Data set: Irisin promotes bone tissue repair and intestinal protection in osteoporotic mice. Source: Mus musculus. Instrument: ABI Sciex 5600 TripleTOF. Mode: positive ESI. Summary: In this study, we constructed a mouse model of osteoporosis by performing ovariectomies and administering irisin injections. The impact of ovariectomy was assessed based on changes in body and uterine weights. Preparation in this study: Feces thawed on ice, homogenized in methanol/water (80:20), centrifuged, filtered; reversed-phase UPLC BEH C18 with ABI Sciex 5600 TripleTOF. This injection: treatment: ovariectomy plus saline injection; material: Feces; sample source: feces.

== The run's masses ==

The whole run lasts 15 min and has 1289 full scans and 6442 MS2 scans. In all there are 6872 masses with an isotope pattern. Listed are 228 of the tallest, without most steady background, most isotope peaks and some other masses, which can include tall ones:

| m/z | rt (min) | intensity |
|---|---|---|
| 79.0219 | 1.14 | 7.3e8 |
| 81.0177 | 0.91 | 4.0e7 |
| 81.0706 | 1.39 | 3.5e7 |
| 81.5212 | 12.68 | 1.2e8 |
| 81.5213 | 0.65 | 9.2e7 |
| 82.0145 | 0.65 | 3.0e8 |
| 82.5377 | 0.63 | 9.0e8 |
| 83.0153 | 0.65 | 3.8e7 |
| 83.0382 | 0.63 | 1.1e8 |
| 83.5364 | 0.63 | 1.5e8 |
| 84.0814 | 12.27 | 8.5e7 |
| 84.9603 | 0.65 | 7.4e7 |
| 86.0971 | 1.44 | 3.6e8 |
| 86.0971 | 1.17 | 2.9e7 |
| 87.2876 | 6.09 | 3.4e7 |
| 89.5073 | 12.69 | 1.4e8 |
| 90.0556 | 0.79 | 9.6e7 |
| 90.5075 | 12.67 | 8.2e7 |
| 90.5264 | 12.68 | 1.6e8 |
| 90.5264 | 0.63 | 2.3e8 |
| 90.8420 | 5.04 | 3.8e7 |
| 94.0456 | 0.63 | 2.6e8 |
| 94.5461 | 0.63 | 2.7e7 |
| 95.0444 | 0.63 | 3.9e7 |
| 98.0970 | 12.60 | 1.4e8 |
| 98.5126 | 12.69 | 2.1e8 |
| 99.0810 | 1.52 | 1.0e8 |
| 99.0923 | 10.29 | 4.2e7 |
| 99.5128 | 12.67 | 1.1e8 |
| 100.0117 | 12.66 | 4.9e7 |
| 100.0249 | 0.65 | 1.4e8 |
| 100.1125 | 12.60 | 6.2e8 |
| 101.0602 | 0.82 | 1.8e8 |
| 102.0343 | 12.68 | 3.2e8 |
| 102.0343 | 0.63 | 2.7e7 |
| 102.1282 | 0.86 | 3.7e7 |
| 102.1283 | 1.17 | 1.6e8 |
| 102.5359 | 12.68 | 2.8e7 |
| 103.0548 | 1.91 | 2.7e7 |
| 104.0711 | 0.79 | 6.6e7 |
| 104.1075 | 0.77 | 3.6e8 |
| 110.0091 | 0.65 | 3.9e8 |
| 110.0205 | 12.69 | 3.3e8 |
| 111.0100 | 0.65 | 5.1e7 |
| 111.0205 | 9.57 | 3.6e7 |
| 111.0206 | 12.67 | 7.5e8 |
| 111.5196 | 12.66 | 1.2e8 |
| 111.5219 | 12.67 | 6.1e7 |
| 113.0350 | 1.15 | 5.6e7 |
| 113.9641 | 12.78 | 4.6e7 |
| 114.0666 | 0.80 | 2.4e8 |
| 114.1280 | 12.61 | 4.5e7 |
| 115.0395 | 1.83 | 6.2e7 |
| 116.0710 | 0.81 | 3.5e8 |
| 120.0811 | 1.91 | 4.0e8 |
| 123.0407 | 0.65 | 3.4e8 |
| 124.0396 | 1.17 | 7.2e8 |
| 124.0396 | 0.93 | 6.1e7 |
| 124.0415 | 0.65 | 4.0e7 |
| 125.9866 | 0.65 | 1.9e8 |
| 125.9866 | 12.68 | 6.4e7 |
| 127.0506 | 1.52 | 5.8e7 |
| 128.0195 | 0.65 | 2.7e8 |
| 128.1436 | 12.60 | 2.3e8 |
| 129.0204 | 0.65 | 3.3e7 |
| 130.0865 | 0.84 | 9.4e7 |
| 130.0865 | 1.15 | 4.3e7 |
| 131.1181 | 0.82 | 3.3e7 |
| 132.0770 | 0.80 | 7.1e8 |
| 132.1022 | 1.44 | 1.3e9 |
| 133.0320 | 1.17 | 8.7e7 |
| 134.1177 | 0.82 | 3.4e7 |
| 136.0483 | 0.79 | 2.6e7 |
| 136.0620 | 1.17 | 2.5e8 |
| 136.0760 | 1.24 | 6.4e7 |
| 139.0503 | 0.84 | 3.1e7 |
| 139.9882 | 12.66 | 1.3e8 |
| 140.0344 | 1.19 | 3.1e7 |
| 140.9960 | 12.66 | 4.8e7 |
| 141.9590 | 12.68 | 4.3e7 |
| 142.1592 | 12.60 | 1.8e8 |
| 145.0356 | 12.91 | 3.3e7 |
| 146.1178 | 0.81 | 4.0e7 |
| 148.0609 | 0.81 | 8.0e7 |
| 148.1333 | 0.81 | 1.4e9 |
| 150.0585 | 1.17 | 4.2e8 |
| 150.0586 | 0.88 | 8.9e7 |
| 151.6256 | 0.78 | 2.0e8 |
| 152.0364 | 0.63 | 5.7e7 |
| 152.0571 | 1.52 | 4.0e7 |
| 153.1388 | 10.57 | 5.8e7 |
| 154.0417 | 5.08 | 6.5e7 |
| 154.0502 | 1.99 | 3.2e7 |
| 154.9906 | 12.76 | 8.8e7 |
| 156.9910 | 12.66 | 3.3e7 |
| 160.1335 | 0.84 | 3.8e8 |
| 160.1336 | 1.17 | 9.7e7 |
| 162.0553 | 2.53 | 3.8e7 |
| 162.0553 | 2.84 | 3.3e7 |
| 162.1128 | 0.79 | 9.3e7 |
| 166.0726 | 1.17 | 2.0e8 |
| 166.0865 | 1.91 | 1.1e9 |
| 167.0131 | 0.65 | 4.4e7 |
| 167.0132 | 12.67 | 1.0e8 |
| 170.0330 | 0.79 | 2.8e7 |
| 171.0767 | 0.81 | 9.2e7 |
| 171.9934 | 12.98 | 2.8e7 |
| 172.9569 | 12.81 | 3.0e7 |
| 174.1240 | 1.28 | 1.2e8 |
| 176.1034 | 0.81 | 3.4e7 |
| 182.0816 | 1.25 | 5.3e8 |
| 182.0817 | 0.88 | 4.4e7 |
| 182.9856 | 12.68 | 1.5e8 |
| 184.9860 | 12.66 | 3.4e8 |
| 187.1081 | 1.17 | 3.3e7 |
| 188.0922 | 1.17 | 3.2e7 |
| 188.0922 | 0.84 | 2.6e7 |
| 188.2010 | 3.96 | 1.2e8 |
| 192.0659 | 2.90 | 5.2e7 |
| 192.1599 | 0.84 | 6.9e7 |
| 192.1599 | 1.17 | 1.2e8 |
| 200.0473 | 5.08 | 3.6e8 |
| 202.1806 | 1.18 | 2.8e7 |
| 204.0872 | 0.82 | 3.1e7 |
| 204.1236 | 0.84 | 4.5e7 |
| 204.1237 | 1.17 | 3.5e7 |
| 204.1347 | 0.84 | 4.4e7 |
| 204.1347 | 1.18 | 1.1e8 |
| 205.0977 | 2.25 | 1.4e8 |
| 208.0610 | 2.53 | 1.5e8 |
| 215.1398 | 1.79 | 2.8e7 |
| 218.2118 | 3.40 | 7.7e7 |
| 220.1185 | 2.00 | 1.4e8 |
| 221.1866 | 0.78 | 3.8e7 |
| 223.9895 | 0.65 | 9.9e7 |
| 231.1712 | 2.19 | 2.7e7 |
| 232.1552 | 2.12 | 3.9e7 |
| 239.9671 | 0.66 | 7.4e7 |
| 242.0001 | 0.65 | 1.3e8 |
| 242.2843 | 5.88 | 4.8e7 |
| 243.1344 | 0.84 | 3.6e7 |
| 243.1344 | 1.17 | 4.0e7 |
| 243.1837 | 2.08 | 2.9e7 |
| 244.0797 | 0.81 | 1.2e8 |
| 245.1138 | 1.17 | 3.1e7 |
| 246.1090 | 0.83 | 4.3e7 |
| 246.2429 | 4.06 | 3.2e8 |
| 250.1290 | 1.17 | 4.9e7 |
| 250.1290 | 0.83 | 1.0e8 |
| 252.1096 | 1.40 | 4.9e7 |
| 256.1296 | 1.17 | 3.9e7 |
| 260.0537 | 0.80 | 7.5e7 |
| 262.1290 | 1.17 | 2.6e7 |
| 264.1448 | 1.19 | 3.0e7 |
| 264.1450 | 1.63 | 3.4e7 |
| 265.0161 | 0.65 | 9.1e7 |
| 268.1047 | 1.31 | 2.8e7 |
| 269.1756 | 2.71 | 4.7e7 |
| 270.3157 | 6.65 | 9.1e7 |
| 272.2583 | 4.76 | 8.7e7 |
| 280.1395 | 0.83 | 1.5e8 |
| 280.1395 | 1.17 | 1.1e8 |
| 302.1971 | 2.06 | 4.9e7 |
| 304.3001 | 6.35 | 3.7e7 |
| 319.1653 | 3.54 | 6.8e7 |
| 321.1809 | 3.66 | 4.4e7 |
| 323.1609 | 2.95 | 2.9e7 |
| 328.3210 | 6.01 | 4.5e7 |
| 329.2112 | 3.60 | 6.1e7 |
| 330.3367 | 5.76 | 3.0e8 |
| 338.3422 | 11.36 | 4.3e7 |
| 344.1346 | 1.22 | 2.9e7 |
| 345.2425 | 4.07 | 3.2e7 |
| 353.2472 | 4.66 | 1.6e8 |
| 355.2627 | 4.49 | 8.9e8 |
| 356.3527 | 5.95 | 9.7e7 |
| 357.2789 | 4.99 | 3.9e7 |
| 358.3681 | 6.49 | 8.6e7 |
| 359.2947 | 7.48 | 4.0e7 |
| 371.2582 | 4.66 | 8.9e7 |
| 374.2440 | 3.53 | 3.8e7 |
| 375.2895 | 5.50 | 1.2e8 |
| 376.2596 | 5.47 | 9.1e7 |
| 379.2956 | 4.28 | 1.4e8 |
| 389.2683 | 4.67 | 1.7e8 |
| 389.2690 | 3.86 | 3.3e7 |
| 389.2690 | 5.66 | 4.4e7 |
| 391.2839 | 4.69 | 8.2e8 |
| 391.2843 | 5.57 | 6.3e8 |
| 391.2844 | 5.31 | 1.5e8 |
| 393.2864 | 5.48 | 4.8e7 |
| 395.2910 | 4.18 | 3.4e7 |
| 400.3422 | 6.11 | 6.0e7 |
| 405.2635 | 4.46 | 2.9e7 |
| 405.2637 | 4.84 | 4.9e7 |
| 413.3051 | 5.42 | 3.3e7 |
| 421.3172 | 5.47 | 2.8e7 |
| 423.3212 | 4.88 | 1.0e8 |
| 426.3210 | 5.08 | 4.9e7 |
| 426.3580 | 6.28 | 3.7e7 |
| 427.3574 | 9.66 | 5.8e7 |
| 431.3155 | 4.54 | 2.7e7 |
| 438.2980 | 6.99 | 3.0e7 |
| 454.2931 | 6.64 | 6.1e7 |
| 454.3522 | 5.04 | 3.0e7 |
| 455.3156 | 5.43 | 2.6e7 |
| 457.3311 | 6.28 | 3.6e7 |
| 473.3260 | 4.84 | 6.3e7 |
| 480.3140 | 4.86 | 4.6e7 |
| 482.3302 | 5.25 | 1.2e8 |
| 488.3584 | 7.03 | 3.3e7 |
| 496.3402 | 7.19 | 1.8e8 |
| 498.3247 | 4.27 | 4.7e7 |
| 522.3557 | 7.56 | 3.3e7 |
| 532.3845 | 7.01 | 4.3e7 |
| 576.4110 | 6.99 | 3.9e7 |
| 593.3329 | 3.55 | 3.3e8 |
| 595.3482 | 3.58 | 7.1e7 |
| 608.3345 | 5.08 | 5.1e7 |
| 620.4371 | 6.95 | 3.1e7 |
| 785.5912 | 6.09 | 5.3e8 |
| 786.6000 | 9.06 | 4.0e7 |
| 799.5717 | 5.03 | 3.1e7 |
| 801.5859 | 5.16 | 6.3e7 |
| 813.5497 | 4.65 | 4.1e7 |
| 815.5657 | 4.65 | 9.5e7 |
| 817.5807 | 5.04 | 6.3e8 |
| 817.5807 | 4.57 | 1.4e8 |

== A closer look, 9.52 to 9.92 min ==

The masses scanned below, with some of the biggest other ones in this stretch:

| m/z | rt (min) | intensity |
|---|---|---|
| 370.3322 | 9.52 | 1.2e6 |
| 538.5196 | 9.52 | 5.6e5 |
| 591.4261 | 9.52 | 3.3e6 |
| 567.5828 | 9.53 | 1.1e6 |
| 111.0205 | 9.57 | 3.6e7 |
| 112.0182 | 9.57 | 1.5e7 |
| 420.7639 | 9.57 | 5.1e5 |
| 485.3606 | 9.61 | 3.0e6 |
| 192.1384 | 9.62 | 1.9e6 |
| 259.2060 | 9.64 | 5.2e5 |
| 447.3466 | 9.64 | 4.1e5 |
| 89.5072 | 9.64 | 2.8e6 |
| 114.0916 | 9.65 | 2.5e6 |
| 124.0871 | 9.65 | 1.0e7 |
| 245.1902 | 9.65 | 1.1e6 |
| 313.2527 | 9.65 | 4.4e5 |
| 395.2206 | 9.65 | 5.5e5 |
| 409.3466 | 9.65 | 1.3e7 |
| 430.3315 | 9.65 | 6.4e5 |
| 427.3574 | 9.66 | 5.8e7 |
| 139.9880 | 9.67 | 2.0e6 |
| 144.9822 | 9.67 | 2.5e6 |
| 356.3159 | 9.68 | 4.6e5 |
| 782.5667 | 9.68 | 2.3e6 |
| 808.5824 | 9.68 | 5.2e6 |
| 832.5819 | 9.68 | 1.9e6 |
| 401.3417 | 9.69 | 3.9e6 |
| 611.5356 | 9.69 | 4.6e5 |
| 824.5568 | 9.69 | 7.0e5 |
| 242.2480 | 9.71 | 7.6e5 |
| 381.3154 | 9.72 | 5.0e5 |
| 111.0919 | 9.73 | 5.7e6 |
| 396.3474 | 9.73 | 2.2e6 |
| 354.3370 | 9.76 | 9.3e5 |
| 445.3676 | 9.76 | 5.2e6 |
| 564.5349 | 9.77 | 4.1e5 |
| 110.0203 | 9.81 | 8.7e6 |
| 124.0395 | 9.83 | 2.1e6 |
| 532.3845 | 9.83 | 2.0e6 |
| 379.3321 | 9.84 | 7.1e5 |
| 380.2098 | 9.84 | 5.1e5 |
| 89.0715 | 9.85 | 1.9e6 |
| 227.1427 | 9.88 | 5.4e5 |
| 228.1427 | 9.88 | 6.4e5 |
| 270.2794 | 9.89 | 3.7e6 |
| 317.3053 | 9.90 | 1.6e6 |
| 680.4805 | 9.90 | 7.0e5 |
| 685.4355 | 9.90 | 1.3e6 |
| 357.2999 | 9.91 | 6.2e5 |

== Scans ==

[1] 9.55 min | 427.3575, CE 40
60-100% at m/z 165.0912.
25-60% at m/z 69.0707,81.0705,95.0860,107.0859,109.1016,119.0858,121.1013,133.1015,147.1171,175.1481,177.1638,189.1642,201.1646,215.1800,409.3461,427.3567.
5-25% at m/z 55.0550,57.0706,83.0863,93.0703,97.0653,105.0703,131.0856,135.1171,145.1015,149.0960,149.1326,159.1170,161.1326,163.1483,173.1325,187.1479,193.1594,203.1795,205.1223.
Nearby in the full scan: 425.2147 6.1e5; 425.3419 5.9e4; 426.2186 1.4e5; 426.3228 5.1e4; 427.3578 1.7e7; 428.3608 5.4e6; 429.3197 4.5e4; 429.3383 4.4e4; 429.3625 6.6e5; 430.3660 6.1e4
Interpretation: Ion formula C29H47O2+; adduct and structure open. Estimated probability 0.99.
Peaks:
  m/z 55.0550 C4H7+
  m/z 57.0706 C4H9+
  m/z 69.0707 C5H9+
  m/z 81.0705 C6H9+
  m/z 83.0863 C6H11+
  m/z 93.0703 C7H9+
  m/z 95.0860 C7H11+
  m/z 97.0653 C6H9O+
  m/z 105.0703 C8H9+
  m/z 107.0859 C8H11+
  m/z 109.1016 C8H13+
  m/z 119.0858 C9H11+
  m/z 121.1013 C9H13+
  m/z 131.0856 C10H11+
  m/z 133.1015 C10H13+
  m/z 135.1171 C10H15+
  m/z 145.1015 C11H13+
  m/z 147.1171 C11H15+
  m/z 149.0960 C10H13O+
  m/z 149.1326 C11H17+
  m/z 159.1170 C12H15+
  m/z 161.1326 C12H17+
  m/z 163.1483 C12H19+
  m/z 165.0912 C10H13O2+
  m/z 173.1325 C13H17+
  m/z 175.1481 C13H19+
  m/z 177.1638 C13H21+
  m/z 187.1479 C14H19+
  m/z 189.1642 C14H21+
  m/z 193.1594 C13H21O+
  m/z 201.1646 C15H21+
  m/z 203.1795 C15H23+
  m/z 205.1223 C13H17O2+
  m/z 215.1800 C16H23+
  m/z 409.3461 C29H45O+ (loss of H2O)
  m/z 427.3567 precursor

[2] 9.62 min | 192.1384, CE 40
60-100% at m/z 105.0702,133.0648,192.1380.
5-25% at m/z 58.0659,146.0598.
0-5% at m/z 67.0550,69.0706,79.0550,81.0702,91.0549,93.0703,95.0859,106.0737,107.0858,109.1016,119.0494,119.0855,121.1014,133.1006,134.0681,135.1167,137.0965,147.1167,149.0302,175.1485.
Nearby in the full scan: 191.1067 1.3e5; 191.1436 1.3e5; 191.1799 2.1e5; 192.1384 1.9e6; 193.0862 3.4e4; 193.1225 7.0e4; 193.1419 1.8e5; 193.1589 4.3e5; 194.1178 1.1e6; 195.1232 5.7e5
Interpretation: Tentatively (4-acetylphenyl)methyl-trimethylazanium, CC(=O)c1ccc(C[N+](C)(C)C)cc1 or a related isomer (C12H18NO, [M]+). Estimated probability 0.52.
Peaks:
  m/z 58.0659 C3H8N+
  m/z 105.0702 C8H9+ (loss of C4H9NO)
  m/z 133.0648 C9H9O+ (loss of C3H9N)
  m/z 192.1380 precursor
Chance of each structure for C12H18NO [M]+:
  (4-acetylphenyl)methyl-trimethylazanium, CC(=O)c1ccc(C[N+](C)(C)C)cc1, p=0.43
  none of these, p=0.57

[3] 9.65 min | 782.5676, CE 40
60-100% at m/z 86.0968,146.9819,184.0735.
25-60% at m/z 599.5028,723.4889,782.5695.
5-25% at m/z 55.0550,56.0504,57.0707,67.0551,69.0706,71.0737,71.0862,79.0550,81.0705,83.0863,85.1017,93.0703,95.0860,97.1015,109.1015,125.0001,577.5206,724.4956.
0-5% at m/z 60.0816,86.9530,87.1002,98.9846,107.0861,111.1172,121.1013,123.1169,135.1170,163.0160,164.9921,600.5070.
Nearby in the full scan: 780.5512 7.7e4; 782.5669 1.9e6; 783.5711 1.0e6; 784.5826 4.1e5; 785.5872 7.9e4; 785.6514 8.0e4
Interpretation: Best ion formula, uncertain: C42H82NNaO8P+. Estimated probability 0.64. Class: Glycerophospholipids.
Peaks:
  m/z 55.0550 C4H7+
  m/z 56.0504 C3H6N+
  m/z 57.0707 C4H9+
  m/z 67.0551 C5H7+
  m/z 69.0706 C5H9+
  m/z 71.0862 C5H11+
  m/z 79.0550 C6H7+
  m/z 81.0705 C6H9+
  m/z 83.0863 C6H11+
  m/z 85.1017 C6H13+
  m/z 86.0968 C5H12N+
  m/z 93.0703 C7H9+
  m/z 95.0860 C7H11+
  m/z 97.1015 C7H13+
  m/z 109.1015 C8H13+
  m/z 121.1013 C9H13+
  m/z 146.9819 C2H5NaO4P+
  m/z 599.5028 C37H68NaO4+
  m/z 782.5695 precursor

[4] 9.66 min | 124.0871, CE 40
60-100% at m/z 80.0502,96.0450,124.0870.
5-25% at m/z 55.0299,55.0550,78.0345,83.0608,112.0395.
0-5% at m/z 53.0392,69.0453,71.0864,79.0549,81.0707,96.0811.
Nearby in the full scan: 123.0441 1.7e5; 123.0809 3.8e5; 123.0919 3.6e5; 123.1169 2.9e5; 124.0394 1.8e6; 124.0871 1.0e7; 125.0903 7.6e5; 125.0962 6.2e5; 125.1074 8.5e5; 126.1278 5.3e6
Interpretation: Likely formula C6H9N3 ([M+H]+, ion C6H10N3+). Estimated probability 0.97.
Peaks:
  m/z 55.0299 C2H3N2+ (loss of C4H7N)
  m/z 55.0550 C4H7+ (loss of C2H3N3)
  m/z 78.0345 C5H4N+ (loss of CH6N2)
  m/z 80.0502 C5H6N+ (loss of CH4N2)
  m/z 83.0608 C4H7N2+ (loss of C2H3N)
  m/z 124.0870 precursor
Chance of each structure for C6H9N3 [M+H]+:
  benzene-1,3,5-triamine, Nc1cc(N)cc(N)c1, p=0.12
  2,5-dimethylpyrimidin-4-amine, Cc1ncc(C)c(N)n1, p=0.05
  2-amino-4,6-dimethylpyrimidine, Cc1cc(C)nc(N)n1, p=0.04
  none of these, p=0.79

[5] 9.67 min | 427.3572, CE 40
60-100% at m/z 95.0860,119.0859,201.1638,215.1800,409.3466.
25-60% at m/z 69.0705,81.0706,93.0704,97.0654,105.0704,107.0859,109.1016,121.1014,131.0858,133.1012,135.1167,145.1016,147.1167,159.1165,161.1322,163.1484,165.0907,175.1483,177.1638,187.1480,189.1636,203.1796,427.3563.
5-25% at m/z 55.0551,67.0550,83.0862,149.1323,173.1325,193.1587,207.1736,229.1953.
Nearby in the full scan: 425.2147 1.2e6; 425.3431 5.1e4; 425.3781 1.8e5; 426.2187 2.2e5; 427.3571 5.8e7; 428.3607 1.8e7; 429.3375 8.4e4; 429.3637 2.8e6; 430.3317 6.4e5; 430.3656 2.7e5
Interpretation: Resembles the [M+H]+ spectrum of a known compound (CC(=CCCC(C)C1CCC2(C)C3=CCC4C(C)(C)C(=O)CCC4(C)C3CCC12C)C(=O)O, m/z 455.3520); the precursor differs by -CO. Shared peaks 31, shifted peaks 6. That gives C29H46O2 ([M+H]+). The link is tentative.
Peaks:
  m/z 55.0551 C4H7+
  m/z 67.0550 C5H7+
  m/z 69.0705 C5H9+
  m/z 81.0706 C6H9+
  m/z 83.0862 C6H11+
  m/z 93.0704 C7H9+
  m/z 95.0860 C7H11+
  m/z 105.0704 C8H9+
  m/z 107.0859 C8H11+
  m/z 109.1016 C8H13+
  m/z 119.0859 C9H11+
  m/z 121.1014 C9H13+
  m/z 131.0858 C10H11+
  m/z 133.1012 C10H13+
  m/z 135.1167 C10H15+
  m/z 145.1016 C11H13+
  m/z 147.1167 C11H15+
  m/z 149.1323 C11H17+
  m/z 159.1165 C12H15+
  m/z 161.1322 C12H17+
  m/z 163.1484 C12H19+
  m/z 173.1325 C13H17+
  m/z 175.1483 C13H19+
  m/z 177.1638 C13H21+
  m/z 187.1480 C14H19+
  m/z 189.1636 C14H21+
  m/z 193.1587 C13H21O+
  m/z 201.1638 C15H21+
  m/z 203.1796 C15H23+
  m/z 215.1800 C16H23+
  m/z 409.3466 C29H45O+ (loss of H2O)
  m/z 427.3563 precursor

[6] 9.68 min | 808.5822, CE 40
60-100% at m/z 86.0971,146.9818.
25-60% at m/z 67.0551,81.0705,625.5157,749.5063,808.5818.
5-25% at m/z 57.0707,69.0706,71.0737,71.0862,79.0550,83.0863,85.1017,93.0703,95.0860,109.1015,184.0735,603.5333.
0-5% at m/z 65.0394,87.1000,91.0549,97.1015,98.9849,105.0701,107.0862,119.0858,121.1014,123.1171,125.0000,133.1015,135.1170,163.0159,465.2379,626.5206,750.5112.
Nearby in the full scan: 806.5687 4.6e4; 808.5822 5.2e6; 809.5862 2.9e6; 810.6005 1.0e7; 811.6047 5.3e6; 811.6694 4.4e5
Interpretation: Likely formula C44H84NO8P ([M+Na]+, ion C44H84NNaO8P+). Estimated probability 0.75. Class: Glycerophospholipids.
Peaks:
  m/z 57.0707 C4H9+
  m/z 67.0551 C5H7+
  m/z 69.0706 C5H9+
  m/z 71.0862 C5H11+
  m/z 79.0550 C6H7+
  m/z 81.0705 C6H9+
  m/z 83.0863 C6H11+
  m/z 85.1017 C6H13+
  m/z 86.0971 C5H12N+
  m/z 93.0703 C7H9+
  m/z 95.0860 C7H11+
  m/z 109.1015 C8H13+
  m/z 146.9818 C2H5NaO4P+
  m/z 603.5333 C37H72NaO4+
  m/z 808.5818 precursor

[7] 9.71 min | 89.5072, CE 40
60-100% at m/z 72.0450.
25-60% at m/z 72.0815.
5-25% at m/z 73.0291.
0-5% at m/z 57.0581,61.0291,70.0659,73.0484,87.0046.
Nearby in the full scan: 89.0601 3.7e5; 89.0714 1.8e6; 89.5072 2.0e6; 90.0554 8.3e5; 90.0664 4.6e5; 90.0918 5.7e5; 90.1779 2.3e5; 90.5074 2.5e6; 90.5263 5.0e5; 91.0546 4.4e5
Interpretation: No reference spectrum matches. No formula scored well. The spectrum may be mixed.

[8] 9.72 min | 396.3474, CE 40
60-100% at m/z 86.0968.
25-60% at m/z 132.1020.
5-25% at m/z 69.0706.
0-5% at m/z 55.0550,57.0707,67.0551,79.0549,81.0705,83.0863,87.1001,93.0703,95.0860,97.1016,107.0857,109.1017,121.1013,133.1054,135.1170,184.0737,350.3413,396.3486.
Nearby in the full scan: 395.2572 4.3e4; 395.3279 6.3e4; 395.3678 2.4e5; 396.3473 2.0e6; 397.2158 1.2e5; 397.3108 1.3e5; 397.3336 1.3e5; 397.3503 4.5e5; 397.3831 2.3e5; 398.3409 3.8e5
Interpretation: Likely formula C24H45NO3 ([M+H]+, ion C24H46NO3+). Estimated probability 0.97. Class: Carboxylic acids and derivatives.
Peaks:
  m/z 69.0706 C5H9+
  m/z 86.0968 C5H12N+
  m/z 95.0860 C7H11+
  m/z 132.1020 C6H14NO2+
  m/z 396.3486 precursor

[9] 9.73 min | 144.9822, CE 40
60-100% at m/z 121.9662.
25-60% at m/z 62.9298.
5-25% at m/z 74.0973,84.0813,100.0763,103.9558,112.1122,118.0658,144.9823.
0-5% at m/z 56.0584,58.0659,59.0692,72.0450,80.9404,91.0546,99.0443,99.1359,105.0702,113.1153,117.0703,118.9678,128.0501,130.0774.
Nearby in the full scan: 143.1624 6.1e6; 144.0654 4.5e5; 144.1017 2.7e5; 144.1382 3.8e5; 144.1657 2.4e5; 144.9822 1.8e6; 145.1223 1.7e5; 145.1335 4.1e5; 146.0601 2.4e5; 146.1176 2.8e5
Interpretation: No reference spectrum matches. No formula scored well.

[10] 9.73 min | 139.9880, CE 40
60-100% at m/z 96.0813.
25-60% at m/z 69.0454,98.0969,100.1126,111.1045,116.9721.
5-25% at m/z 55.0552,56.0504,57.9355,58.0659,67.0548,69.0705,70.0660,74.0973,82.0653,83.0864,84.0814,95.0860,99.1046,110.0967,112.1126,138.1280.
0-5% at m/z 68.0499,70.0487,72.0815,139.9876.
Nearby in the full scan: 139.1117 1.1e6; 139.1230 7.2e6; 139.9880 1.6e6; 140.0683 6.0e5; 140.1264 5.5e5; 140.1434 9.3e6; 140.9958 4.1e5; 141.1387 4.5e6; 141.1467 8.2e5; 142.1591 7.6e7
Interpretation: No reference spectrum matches. No formula scored well. The spectrum may be mixed.

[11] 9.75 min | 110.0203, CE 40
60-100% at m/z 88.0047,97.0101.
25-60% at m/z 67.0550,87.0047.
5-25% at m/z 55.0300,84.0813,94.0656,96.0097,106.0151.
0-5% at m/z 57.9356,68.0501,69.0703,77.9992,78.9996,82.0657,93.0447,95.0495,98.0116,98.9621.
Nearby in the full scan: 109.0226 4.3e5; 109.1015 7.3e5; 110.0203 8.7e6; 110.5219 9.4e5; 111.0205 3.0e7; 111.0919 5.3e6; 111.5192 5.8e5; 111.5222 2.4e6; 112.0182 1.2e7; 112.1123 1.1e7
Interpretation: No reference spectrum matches. No formula scored well.

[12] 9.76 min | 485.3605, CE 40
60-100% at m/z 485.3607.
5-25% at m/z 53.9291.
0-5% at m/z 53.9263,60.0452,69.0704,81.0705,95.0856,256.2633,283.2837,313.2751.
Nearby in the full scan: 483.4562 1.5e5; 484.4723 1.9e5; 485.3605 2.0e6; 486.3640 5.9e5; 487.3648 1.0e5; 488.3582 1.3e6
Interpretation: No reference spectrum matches. No formula scored well. Small ions: 95.0856 C7H11+, 81.0705 C6H9+, 69.0704 C5H9+, 60.0452 C2H6NO+.

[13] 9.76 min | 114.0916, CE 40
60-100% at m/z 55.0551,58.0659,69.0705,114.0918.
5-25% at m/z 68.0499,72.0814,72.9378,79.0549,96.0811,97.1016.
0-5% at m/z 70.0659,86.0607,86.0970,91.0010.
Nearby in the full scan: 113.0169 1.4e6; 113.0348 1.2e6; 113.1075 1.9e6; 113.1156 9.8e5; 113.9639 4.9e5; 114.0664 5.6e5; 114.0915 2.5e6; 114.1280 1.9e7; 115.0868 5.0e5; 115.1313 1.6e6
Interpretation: [M+H]+ of C6H11NO, probably Caprolactam, OC1=NCCCCC1. Estimated probability 0.77. The spectrum may be mixed.
Peaks:
  m/z 55.0551 C4H7+ (loss of C2H5NO)
  m/z 58.0659 C3H8N+ (loss of C3H4O)
  m/z 68.0499 C4H6N+ (loss of C2H6O)
  m/z 69.0705 C5H9+ (loss of CH3NO)
  m/z 72.0814 C4H10N+ (loss of C2H2O)
  m/z 79.0549 C6H7+ (loss of H2O + NH3)
  m/z 96.0811 C6H10N+ (loss of H2O)
  m/z 114.0918 precursor
Chance of each structure for C6H11NO [M+H]+:
  Caprolactam, OC1=NCCCCC1, p=0.77
  none of these, p=0.23

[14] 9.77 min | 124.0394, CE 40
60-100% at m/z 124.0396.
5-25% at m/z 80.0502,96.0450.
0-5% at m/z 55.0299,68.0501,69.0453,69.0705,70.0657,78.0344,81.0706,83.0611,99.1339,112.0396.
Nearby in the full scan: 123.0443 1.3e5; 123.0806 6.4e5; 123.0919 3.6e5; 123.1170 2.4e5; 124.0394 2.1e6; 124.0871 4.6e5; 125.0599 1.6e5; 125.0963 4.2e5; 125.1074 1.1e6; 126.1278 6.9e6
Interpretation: Tentatively nicotinic acid, O=C(O)c1cccnc1 (C6H5NO2, [M+H]+). Estimated probability 0.57.
Peaks:
  m/z 68.0501 C4H6N+ (loss of C2O2)
  m/z 78.0344 C5H4N+ (loss of CH2O2)
  m/z 80.0502 C5H6N+ (loss of CO2)
  m/z 96.0450 C5H6NO+ (loss of CO)
  m/z 124.0396 precursor
Chance of each structure for C6H5NO2 [M+H]+:
  nicotinic acid, O=C(O)c1cccnc1, p=0.57
  Isonicotinic acid, O=C(O)c1ccncc1, p=0.07
  1,4-dihydrofuro[3,4-b]pyrrol-6-one, O=C1OCc2cc[nH]c21, p=0.03
  none of these, p=0.33

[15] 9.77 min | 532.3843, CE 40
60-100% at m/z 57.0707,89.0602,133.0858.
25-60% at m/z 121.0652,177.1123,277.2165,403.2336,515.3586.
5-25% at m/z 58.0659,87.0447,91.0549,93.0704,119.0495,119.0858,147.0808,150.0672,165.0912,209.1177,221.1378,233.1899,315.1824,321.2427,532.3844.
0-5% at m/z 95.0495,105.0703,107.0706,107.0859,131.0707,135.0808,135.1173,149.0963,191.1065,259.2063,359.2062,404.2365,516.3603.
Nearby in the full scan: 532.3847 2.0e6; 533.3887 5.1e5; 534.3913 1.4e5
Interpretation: Ion formula C28H54NO8+; adduct and structure open. Estimated probability 0.99.
Peaks:
  m/z 57.0707 C4H9+
  m/z 87.0447 C4H7O2+
  m/z 91.0549 C7H7+
  m/z 93.0704 C7H9+
  m/z 119.0495 C8H7O+
  m/z 119.0858 C9H11+
  m/z 121.0652 C8H9O+
  m/z 135.0808 C9H11O+
  m/z 147.0808 C10H11O+
  m/z 149.0963 C10H13O+
  m/z 165.0912 C10H13O2+
  m/z 209.1177 C12H17O3+
  m/z 233.1899 C16H25O+
  m/z 277.2165 C18H29O2+
  m/z 315.1824 C16H27O6+
  m/z 403.2336 C20H35O8+
  m/z 515.3586 C28H51O8+ (loss of NH3)
  m/z 532.3844 precursor

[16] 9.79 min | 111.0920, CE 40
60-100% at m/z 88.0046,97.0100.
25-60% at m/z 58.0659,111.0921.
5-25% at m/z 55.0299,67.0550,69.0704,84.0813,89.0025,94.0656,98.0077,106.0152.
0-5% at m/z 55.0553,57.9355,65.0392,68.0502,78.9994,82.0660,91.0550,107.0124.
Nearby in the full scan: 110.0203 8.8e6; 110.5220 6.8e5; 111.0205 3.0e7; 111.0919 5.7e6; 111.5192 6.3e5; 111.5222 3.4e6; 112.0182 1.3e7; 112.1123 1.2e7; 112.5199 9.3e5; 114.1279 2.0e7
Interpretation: Best ion formula, uncertain: C6H11N2+. Much of the strong signal is not assigned to this ion. The spectrum may be mixed.

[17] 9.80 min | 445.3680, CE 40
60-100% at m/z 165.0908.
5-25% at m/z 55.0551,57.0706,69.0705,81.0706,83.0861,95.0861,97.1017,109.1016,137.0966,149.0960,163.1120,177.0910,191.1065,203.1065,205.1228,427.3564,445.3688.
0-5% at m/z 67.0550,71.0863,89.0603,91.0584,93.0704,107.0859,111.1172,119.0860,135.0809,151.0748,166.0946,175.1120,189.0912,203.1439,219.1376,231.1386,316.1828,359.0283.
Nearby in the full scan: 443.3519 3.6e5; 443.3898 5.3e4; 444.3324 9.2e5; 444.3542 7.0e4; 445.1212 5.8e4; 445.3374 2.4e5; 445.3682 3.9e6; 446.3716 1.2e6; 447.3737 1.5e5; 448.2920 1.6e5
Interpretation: Ion formula C29H49O3+; adduct and structure open. Estimated probability 1.00. Class: Prenol lipids.
Peaks:
  m/z 55.0551 C4H7+
  m/z 57.0706 C4H9+
  m/z 69.0705 C5H9+
  m/z 81.0706 C6H9+
  m/z 83.0861 C6H11+
  m/z 95.0861 C7H11+
  m/z 97.1017 C7H13+
  m/z 109.1016 C8H13+
  m/z 137.0966 C9H13O+
  m/z 149.0960 C10H13O+
  m/z 163.1120 C11H15O+
  m/z 165.0908 C10H13O2+
  m/z 177.0910 C11H13O2+
  m/z 191.1065 C12H15O2+
  m/z 203.1065 C13H15O2+
  m/z 205.1228 C13H17O2+
  m/z 445.3688 precursor

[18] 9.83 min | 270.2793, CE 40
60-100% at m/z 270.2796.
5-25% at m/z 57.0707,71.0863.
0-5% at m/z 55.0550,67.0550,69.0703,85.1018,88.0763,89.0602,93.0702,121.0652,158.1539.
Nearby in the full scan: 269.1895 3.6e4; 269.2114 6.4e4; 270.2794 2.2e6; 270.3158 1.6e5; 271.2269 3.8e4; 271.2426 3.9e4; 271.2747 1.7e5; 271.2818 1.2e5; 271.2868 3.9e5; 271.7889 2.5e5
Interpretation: Ion formula C17H36NO+; adduct and structure open. Estimated probability 1.00.
Peaks:
  m/z 57.0707 C4H9+
  m/z 69.0703 C5H9+
  m/z 71.0863 C5H11+
  m/z 85.1018 C6H13+
  m/z 88.0763 C4H10NO+
  m/z 158.1539 C9H20NO+
  m/z 270.2796 precursor

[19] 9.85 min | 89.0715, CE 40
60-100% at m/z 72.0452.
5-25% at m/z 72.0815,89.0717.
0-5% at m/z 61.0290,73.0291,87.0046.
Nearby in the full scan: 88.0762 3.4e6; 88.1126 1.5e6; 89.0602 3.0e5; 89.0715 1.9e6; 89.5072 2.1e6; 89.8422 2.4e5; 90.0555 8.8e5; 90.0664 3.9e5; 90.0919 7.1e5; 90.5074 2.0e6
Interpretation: Likely formula C3H8N2O ([M+H]+, ion C3H9N2O+). Estimated probability 0.85. The spectrum may be mixed.
Peaks:
  m/z 72.0452 C3H6NO+ (loss of NH3)
  m/z 89.0717 precursor
Chance of each structure for C3H8N2O [M+H]+:
  1,1-Dimethylurea, CN(C)C(N)=O, p=0.07
  alaninamide, CC(N)C(N)=O, p=0.04
  beta-alaninamide, NCCC(N)=O, p=0.03
  none of these, p=0.86

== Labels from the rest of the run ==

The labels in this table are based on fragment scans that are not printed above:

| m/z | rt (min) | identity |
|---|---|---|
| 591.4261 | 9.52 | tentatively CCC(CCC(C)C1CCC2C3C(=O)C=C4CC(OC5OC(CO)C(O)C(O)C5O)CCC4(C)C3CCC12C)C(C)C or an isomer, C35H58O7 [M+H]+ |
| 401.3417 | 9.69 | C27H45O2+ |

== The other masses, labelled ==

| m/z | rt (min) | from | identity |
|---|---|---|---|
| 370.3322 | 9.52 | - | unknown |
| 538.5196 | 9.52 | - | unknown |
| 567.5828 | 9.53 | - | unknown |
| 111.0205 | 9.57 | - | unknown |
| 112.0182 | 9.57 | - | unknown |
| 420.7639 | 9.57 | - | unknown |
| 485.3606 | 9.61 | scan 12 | unknown |
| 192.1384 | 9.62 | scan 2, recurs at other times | tentatively (4-acetylphenyl)methyl-trimethylazanium or an isomer, C12H18NO [M]+ (perhaps background, or a peak's tail) |
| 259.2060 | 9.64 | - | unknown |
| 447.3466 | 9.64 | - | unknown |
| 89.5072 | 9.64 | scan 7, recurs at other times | unknown (perhaps background, or a peak's tail) |
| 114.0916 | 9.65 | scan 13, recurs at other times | likely Caprolactam, C6H11NO [M+H]+ (the spectrum may be mixed), usually a lab contaminant (perhaps background, or a peak's tail) |
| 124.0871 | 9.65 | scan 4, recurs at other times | probably C6H9N3 [M+H]+ (perhaps background, or a peak's tail) |
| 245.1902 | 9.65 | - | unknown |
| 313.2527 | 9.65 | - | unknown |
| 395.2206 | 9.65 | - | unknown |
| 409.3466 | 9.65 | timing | probably [M+H-H2O]+ of the molecule that gives 427.3574 (C29H46O2) |
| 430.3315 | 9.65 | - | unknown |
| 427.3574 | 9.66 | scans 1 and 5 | probably C29H46O2 [M+H]+ |
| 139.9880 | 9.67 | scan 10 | unknown |
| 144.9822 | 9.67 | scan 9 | unknown |
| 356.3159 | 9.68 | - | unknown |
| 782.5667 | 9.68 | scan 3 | tentatively C42H82NNaO8P+ |
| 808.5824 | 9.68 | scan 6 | probably C44H84NO8P [M+Na]+ |
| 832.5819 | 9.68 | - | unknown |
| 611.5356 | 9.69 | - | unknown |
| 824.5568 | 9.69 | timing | probably [M+K]+ of the molecule that gives 808.5824 (C44H84NO8P) |
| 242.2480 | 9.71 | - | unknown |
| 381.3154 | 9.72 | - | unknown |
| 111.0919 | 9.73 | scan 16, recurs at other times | tentatively C6H11N2+ (the spectrum may be mixed) (perhaps background, or a peak's tail) |
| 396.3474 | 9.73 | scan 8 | probably C24H45NO3 [M+H]+ |
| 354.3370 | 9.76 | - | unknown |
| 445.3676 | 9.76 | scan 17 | C29H49O3+ |
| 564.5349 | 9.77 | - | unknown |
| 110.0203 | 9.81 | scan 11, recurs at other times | unknown (perhaps background, or a peak's tail) |
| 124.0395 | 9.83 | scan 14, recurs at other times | tentatively nicotinic acid, C6H5NO2 [M+H]+ (perhaps background, or a peak's tail) |
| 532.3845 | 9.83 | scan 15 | C28H54NO8+ |
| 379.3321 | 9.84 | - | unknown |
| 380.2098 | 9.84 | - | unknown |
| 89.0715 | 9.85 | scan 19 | probably C3H8N2O [M+H]+ (the spectrum may be mixed) |
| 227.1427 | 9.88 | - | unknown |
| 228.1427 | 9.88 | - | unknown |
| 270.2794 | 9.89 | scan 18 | C17H36NO+ |
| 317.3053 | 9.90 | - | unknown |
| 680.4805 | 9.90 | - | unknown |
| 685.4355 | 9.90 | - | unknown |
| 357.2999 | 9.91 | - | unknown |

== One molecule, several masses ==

- At 9.66 min, 2 masses probably come from one molecule, C29H46O2: 427.3574 [M+H]+ and 409.3466 [M+H-H2O]+.
- At 9.68 min, 2 masses probably come from one molecule, C44H84NO8P: 808.5824 [M+Na]+ and 824.5568 [M+K]+.